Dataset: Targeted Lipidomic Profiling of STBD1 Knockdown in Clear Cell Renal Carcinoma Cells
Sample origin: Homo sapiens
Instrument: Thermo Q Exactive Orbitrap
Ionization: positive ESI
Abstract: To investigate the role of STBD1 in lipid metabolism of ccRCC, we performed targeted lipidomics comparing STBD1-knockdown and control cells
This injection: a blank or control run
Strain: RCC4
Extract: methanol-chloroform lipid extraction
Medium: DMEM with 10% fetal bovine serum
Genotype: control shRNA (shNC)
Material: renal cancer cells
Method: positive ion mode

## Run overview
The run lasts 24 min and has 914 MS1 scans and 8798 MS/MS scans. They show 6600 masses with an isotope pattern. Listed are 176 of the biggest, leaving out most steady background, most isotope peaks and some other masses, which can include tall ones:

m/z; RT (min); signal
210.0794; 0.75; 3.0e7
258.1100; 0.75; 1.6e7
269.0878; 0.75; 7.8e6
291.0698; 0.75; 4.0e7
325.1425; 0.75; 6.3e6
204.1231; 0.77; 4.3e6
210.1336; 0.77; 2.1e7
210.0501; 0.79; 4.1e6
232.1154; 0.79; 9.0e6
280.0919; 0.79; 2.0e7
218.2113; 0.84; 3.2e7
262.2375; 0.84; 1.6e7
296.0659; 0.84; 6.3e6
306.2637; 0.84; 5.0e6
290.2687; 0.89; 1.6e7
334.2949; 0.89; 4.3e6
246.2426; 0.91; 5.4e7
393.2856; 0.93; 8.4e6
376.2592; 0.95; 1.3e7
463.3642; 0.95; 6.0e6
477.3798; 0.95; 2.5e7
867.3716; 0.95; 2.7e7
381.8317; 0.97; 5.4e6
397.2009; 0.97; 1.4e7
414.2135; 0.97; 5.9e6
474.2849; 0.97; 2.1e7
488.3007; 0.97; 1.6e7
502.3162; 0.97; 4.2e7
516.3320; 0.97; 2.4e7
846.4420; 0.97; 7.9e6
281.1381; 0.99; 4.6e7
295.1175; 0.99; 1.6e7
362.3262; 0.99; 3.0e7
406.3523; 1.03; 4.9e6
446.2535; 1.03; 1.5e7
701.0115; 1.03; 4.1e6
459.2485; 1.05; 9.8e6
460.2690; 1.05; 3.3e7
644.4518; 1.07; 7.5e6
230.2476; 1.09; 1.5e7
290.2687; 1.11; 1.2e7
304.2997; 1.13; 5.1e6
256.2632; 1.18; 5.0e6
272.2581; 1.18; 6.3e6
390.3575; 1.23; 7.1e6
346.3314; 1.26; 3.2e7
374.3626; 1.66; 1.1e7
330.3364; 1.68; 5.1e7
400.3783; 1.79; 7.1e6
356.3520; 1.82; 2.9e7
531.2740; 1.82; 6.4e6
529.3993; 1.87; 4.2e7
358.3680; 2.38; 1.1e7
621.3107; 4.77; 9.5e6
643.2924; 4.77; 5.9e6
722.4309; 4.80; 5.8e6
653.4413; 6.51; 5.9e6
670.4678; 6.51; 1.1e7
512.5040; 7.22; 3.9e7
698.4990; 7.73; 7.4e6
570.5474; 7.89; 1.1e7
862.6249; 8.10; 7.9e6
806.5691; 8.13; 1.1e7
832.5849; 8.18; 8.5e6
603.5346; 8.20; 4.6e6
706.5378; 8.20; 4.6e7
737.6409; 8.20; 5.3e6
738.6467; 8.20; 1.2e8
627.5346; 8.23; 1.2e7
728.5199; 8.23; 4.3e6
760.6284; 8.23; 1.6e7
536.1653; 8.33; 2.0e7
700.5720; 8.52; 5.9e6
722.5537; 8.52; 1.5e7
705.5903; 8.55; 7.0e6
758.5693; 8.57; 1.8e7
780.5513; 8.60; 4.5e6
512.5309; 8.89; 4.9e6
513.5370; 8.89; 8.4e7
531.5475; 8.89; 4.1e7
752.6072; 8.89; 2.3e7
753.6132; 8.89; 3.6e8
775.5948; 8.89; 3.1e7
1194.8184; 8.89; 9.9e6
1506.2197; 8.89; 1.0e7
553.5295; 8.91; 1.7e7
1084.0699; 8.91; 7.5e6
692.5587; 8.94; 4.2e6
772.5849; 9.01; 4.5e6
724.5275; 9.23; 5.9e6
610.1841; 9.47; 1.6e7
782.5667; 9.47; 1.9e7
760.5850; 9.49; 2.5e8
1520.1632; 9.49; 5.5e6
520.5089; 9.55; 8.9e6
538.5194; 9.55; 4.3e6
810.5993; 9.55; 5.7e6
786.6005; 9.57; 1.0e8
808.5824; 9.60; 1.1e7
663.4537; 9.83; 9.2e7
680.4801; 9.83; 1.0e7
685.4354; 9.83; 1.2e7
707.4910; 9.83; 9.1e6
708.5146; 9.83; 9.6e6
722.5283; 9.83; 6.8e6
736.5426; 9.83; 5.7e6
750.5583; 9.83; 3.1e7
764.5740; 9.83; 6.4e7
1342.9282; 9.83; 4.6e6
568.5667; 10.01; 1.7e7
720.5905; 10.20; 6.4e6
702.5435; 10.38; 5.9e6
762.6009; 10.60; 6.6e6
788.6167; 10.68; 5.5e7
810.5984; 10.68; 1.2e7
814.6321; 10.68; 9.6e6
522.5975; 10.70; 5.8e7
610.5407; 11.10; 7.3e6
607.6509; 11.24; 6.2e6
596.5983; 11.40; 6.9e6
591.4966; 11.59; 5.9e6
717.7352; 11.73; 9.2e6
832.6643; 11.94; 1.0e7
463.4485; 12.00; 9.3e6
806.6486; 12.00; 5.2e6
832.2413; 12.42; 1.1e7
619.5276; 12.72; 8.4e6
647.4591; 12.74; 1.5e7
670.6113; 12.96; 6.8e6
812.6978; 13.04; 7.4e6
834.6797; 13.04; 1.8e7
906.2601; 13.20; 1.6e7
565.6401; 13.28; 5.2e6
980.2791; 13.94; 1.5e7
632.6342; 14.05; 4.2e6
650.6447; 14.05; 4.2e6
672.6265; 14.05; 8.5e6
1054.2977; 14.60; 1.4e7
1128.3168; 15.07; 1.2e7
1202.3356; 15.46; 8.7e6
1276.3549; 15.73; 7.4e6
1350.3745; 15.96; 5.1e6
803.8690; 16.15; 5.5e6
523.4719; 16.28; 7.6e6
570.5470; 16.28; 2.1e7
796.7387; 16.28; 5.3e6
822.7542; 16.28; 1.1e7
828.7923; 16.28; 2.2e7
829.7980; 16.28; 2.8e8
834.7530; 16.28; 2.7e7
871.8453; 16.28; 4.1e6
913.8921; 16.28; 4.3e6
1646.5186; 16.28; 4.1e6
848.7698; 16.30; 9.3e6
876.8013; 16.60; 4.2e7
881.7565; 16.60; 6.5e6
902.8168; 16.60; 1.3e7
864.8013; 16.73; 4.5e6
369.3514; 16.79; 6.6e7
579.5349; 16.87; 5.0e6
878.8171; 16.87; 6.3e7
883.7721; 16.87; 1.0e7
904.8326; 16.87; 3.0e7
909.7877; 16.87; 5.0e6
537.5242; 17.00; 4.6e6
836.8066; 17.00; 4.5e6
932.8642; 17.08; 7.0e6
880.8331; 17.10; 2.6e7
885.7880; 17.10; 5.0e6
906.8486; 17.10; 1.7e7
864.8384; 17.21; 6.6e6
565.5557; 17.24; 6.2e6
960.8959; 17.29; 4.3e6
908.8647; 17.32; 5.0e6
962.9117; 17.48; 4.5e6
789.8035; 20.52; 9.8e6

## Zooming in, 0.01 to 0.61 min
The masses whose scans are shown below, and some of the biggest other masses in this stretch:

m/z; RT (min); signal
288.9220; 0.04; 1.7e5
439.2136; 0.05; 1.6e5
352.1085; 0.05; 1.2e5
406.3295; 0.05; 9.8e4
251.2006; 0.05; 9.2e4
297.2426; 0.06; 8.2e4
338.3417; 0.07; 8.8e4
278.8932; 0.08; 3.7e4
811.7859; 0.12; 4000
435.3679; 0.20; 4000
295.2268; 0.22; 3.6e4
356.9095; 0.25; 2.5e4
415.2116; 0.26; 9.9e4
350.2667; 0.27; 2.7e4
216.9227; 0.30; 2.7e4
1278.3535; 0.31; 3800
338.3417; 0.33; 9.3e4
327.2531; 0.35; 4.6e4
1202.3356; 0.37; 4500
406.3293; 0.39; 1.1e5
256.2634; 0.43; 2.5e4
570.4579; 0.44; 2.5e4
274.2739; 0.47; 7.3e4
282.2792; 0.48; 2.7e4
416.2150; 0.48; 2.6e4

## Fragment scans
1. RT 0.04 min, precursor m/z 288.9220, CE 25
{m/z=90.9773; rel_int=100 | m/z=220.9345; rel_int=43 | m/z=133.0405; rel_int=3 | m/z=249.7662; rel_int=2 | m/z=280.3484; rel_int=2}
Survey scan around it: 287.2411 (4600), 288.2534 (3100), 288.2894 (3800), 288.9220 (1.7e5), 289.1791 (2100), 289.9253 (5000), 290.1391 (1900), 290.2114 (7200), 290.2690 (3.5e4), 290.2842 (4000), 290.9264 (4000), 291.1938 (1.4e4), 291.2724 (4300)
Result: Reads as inorganic or metal-containing ion. (p = 0.65)

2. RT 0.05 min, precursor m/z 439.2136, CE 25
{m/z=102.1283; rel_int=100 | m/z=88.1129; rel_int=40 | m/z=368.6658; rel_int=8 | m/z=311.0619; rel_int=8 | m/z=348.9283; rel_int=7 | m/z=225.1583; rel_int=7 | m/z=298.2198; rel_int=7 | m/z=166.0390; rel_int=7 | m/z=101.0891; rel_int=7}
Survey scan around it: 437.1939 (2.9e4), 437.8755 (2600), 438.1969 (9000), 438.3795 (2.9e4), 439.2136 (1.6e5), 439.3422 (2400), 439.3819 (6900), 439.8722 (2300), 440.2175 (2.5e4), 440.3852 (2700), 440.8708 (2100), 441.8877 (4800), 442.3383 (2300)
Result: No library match. Formula: undetermined. Small ions: 102.1283 C6H16N+, 88.1129 C5H14N+.

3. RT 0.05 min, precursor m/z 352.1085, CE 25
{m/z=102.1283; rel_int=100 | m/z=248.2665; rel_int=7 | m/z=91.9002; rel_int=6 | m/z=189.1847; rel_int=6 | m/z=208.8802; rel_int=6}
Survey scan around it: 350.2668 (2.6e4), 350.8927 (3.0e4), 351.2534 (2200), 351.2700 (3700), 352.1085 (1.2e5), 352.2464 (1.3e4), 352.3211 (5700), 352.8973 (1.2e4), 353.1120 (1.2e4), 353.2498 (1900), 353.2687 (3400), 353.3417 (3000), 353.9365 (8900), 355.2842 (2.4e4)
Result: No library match. Formula candidates: C9H22NO13+, score 0.61. Small ions: 102.1283 C6H16N+.

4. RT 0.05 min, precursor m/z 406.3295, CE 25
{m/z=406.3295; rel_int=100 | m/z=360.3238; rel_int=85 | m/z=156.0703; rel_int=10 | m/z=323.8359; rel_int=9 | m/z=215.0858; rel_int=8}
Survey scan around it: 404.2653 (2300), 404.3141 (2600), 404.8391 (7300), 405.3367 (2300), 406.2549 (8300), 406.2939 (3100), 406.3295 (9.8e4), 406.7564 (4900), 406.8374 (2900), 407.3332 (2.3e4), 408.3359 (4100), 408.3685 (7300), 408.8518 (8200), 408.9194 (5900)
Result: Best ion formula, uncertain: C23H45NNaO3+.

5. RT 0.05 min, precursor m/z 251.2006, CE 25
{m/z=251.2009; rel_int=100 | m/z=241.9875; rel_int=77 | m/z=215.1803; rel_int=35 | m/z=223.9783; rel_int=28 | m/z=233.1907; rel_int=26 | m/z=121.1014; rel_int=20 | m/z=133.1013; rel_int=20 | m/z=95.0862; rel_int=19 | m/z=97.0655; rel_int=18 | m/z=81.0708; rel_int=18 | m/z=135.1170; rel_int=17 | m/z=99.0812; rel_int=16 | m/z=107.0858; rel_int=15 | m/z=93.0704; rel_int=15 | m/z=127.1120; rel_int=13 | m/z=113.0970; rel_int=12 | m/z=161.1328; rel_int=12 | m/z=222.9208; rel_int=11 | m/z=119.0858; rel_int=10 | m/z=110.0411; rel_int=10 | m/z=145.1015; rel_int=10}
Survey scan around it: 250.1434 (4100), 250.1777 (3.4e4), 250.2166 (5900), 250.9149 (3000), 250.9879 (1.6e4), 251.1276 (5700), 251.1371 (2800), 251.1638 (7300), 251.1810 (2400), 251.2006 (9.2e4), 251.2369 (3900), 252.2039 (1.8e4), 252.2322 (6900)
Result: Composition C16H27O2+; not identified further. (p = 0.91).
Peak formulas, by exact mass:
  251.2009: precursor
  233.1907: C16H25O+ loss of H2O
  215.1803: C16H23+ loss of 2 H2O
  161.1328: C12H17+ loss of C4H10O2
  135.1170: C10H15+ loss of C6H12O2
  133.1013: C10H13+ loss of C6H14O2
  127.1120: C8H15O+ loss of C8H12O
  121.1014: C9H13+ loss of C7H14O2
  119.0858: C9H11+ loss of C7H16O2
  113.0970: C7H13O+ loss of C9H14O
  107.0858: C8H11+ loss of C8H16O2
  99.0812: C6H11O+ loss of C10H16O
  97.0655: C6H9O+ loss of C10H18O
  95.0862: C7H11+ loss of C9H16O2
  93.0704: C7H9+ loss of C9H18O2
  81.0708: C6H9+ loss of C10H18O2

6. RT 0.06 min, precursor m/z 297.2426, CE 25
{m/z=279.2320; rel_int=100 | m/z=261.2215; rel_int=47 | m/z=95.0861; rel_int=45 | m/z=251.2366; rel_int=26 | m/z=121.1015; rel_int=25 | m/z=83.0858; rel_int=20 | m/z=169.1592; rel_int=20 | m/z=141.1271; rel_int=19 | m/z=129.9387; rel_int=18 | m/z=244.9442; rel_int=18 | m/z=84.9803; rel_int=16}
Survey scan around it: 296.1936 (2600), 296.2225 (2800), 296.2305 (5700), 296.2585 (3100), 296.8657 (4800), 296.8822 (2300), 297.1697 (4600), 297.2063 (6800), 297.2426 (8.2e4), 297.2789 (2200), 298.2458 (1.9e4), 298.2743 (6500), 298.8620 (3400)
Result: Composition C18H33O3+; not identified further.

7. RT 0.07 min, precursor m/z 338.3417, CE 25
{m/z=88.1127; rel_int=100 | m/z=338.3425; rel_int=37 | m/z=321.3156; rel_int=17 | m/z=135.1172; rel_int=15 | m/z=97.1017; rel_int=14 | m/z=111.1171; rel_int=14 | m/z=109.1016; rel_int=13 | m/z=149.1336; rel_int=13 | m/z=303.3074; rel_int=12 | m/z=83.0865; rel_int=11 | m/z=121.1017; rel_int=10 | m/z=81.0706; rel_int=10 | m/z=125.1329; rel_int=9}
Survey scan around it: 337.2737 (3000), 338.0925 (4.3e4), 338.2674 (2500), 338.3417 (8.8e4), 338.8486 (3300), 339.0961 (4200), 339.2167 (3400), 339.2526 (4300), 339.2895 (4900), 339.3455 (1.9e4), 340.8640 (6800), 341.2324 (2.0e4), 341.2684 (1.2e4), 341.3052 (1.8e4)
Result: Probably FA 22:1 amide, C22H43NO, as [M+H]+. (p = 0.83).
Peak formulas, by exact mass:
  338.3425: precursor
  321.3156: C22H41O+ loss of NH3
  149.1336: C11H17+
  135.1172: C10H15+
  125.1329: C9H17+
  121.1017: C9H13+
  111.1171: C8H15+
  109.1016: C8H13+
  97.1017: C7H13+
  88.1127: C5H14N+
  83.0865: C6H11+
  81.0706: C6H9+

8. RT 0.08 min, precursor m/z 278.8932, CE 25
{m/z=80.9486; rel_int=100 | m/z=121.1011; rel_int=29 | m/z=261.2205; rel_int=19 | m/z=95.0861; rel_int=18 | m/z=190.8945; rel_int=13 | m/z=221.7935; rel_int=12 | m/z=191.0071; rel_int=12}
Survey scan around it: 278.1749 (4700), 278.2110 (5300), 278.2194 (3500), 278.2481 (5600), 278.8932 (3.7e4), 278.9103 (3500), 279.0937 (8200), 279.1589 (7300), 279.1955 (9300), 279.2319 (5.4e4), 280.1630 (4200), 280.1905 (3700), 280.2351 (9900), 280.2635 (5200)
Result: Reads as inorganic or metal-containing ion. A better scan would help confirm this. (p = 0.78) The spectrum may be mixed.

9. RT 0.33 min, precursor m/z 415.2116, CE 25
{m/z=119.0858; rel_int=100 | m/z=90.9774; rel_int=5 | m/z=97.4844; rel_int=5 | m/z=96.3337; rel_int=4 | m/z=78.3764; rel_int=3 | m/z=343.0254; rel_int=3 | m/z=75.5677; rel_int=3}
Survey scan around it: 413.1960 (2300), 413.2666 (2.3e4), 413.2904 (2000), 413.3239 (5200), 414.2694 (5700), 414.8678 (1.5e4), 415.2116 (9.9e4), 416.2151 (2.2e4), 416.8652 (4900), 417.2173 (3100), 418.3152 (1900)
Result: Best ion formula, uncertain: C24H31O6+. (p = 0.59).
Peak formulas, by exact mass:
  119.0858: C9H11+

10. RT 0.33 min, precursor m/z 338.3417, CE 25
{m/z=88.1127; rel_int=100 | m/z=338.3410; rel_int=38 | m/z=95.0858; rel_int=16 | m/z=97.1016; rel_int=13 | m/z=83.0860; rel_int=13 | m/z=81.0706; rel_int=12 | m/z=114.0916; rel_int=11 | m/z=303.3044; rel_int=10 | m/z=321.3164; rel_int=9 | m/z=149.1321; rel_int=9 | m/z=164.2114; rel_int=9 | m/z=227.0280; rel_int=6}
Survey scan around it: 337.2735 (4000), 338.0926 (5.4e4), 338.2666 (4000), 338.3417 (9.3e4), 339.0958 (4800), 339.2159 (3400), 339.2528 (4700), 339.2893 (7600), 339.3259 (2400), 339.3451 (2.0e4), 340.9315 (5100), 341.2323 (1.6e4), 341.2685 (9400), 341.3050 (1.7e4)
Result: Probably FA 22:1 amide, C22H43NO, as [M+H]+. (p = 0.81).
Peak formulas, by exact mass:
  338.3410: precursor
  321.3164: C22H41O+ loss of NH3
  114.0916: C6H12NO+
  97.1016: C7H13+
  95.0858: C7H11+
  88.1127: C5H14N+
  83.0860: C6H11+
  81.0706: C6H9+

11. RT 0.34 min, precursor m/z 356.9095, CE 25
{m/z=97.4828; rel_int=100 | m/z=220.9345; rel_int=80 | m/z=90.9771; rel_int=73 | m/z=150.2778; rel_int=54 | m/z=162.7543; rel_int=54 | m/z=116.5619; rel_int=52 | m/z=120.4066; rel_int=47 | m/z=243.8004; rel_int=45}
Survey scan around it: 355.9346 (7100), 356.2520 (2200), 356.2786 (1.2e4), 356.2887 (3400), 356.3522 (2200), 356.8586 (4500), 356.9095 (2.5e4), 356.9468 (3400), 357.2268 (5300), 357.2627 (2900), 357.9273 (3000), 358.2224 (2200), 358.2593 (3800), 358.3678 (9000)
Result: Reads as inorganic or metal-containing ion. A better scan would help confirm this. (p = 0.78)

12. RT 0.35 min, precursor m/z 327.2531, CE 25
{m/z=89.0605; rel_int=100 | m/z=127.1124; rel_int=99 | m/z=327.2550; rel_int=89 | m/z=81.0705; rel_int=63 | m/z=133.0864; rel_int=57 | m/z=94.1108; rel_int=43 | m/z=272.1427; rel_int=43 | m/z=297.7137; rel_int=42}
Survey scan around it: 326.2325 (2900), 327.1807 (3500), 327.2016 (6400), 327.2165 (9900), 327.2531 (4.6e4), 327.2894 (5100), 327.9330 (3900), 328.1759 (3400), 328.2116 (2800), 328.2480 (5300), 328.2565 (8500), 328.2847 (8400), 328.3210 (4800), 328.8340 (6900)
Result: Best ion formula, uncertain: C19H35O4+. (p = 0.67).
Peak formulas, by exact mass:
  327.2550: precursor
  127.1124: C8H15O+
  81.0705: C6H9+

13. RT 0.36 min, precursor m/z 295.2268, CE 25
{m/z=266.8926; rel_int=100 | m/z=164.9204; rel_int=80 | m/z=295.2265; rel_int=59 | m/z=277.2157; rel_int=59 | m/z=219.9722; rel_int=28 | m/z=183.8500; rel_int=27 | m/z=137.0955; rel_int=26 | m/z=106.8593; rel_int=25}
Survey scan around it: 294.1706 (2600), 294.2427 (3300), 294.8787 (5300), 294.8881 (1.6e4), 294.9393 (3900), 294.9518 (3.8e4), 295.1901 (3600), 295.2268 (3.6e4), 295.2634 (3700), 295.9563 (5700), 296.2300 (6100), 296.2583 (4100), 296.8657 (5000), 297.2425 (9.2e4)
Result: Best ion formula, uncertain: C18H31O3+. A better scan would help confirm this. Some main peaks are unassigned, so the spectrum may be mixed. The spectrum may be mixed.

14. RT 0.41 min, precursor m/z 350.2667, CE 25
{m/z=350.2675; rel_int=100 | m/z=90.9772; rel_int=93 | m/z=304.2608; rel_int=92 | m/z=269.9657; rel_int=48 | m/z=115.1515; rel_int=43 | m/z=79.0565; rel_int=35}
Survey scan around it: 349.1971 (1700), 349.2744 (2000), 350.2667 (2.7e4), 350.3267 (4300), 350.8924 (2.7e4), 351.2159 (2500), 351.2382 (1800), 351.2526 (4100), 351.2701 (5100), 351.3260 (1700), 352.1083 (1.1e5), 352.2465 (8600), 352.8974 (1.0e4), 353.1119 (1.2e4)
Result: Best ion formula, uncertain: C19H37NNaO3+. A better scan would help confirm this. Some main peaks are unassigned, so the spectrum may be mixed.

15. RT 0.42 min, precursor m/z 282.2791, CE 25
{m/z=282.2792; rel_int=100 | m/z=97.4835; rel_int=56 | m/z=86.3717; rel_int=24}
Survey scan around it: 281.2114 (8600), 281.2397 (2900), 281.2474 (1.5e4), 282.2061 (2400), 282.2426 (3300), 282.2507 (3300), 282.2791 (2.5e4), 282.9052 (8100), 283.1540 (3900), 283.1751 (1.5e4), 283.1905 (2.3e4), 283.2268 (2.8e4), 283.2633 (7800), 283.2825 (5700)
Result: Composition C18H36NO+; not identified further. A better scan would help confirm this.

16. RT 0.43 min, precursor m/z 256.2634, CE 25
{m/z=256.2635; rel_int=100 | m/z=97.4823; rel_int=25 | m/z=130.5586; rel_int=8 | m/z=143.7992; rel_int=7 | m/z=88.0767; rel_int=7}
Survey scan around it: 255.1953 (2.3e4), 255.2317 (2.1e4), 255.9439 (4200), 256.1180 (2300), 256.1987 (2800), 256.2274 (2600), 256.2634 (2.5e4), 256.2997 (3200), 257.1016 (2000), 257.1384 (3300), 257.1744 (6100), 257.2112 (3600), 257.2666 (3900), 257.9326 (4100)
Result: Composition C16H34NO+; not identified further. A better scan would help confirm this.

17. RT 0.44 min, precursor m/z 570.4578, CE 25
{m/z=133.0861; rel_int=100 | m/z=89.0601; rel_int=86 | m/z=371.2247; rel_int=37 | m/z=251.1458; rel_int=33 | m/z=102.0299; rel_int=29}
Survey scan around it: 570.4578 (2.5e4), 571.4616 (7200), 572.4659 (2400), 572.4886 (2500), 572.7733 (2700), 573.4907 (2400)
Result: Best ion formula, uncertain: C29H64NO9+. (p = 0.53).
Peak formulas, by exact mass:
  133.0861: C6H13O3+
  89.0601: C4H9O2+

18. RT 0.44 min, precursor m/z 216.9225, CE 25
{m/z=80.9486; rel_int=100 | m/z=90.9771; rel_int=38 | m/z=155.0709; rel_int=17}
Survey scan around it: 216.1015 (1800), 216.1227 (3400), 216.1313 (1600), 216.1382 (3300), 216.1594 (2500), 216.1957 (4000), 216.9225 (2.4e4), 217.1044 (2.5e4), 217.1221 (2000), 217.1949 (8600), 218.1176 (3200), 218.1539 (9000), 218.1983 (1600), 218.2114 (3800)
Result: Probably not a sample metabolite as such: salt cluster ion, C2H2O4ClNa4+. A better scan would help confirm this. (p = 0.95) The spectrum may be mixed.

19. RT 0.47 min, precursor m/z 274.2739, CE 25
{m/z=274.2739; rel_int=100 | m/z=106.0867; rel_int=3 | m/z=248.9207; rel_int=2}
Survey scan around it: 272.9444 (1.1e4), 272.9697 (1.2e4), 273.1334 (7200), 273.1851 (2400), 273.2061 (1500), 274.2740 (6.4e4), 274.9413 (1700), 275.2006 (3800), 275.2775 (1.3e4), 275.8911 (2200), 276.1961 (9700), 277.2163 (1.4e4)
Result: Best ion formula, uncertain: C16H36NO2+. A better scan would help confirm this. (p = 0.90).
Peak formulas, by exact mass:
  274.2739: precursor
  106.0867: C4H12NO2+ loss of C12H24
Structure candidates, most likely first:
  Palmitic acid, CCCCCCCCCCCCCCCC(=O)O as [M+NH4]+ (0.28)
  Lauryldiethanolamine, CCCCCCCCCCCCN(CCO)CCO as [M+H]+ (0.06)
  Methyl pentadecanoate, CCCCCCCCCCCCCCC(=O)OC as [M+NH4]+ (0.04)
  not listed (0.62)

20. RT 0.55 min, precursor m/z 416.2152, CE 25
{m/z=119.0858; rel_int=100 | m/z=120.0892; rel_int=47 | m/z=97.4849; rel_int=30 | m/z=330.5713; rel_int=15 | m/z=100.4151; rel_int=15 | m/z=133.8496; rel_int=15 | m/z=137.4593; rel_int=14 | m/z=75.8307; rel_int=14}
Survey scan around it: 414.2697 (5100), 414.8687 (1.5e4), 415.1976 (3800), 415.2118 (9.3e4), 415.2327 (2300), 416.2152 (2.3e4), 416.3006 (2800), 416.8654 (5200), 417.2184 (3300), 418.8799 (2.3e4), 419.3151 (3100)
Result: Composition C24H31O6+; not identified further. The selected precursor is its M+1 isotope peak.

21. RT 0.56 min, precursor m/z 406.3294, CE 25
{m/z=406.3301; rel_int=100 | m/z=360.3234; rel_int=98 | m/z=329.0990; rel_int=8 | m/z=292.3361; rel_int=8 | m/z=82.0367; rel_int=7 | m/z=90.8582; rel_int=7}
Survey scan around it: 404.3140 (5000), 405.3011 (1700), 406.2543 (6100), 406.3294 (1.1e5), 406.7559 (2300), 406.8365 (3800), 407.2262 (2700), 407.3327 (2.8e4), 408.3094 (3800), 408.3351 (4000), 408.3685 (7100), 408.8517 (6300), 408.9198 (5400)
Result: Best ion formula, uncertain: C23H45NNaO3+. A better scan would help confirm this.

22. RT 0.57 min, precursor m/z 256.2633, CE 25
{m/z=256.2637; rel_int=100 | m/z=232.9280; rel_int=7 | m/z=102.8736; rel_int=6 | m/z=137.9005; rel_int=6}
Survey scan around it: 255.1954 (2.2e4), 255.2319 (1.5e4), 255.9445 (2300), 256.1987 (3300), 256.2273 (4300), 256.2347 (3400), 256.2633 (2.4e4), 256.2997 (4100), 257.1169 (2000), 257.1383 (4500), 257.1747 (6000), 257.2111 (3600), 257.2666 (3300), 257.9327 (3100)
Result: Best ion formula, uncertain: C16H34NO+. The spectrum may be mixed.

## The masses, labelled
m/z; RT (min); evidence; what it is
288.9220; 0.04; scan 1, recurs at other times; probably an inorganic or metal-containing ion (perhaps background, or a peak's tail)
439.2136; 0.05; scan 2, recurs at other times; unknown (perhaps background, or a peak's tail)
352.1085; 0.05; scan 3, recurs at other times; unknown (perhaps background, or a peak's tail)
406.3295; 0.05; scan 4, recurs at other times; tentatively C23H45NNaO3+ (perhaps background, or a peak's tail)
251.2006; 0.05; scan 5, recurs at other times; C16H27O2+ (perhaps background, or a peak's tail)
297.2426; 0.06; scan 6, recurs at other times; probably C18H33O3+ (perhaps background, or a peak's tail)
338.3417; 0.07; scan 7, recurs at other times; likely FA 22:1 amide, C22H43NO [M+H]+, usually a lab contaminant (perhaps background, or a peak's tail)
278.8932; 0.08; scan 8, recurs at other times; probably an inorganic or metal-containing ion (perhaps background, or a peak's tail)
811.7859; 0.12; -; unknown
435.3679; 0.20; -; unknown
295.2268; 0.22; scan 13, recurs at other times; tentatively C18H31O3+ (the spectrum may be mixed) (perhaps background, or a peak's tail)
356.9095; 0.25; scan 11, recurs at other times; probably an inorganic or metal-containing ion (perhaps background, or a peak's tail)
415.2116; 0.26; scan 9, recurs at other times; tentatively C24H31O6+ (perhaps background, or a peak's tail)
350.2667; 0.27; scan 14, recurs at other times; tentatively C19H37NNaO3+ (the spectrum may be mixed) (perhaps background, or a peak's tail)
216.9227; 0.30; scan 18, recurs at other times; probably a salt cluster ion (perhaps background, or a peak's tail)
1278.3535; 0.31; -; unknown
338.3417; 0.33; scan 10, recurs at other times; likely FA 22:1 amide, C22H43NO [M+H]+, usually a lab contaminant (perhaps background, or a peak's tail)
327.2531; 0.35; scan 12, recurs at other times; tentatively C19H35O4+ (perhaps background, or a peak's tail)
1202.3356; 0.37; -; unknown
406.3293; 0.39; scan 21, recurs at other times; tentatively C23H45NNaO3+ (perhaps background, or a peak's tail)
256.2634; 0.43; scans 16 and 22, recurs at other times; probably C16H34NO+ (perhaps background, or a peak's tail)
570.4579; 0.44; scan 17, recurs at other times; tentatively C29H64NO9+ (perhaps background, or a peak's tail)
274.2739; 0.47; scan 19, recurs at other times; tentatively C16H36NO2+ (perhaps background, or a peak's tail)
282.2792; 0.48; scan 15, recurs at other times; probably C18H36NO+ (perhaps background, or a peak's tail)
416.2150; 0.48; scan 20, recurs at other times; perhaps an isotope peak of C24H31O6+ (perhaps background, or a peak's tail)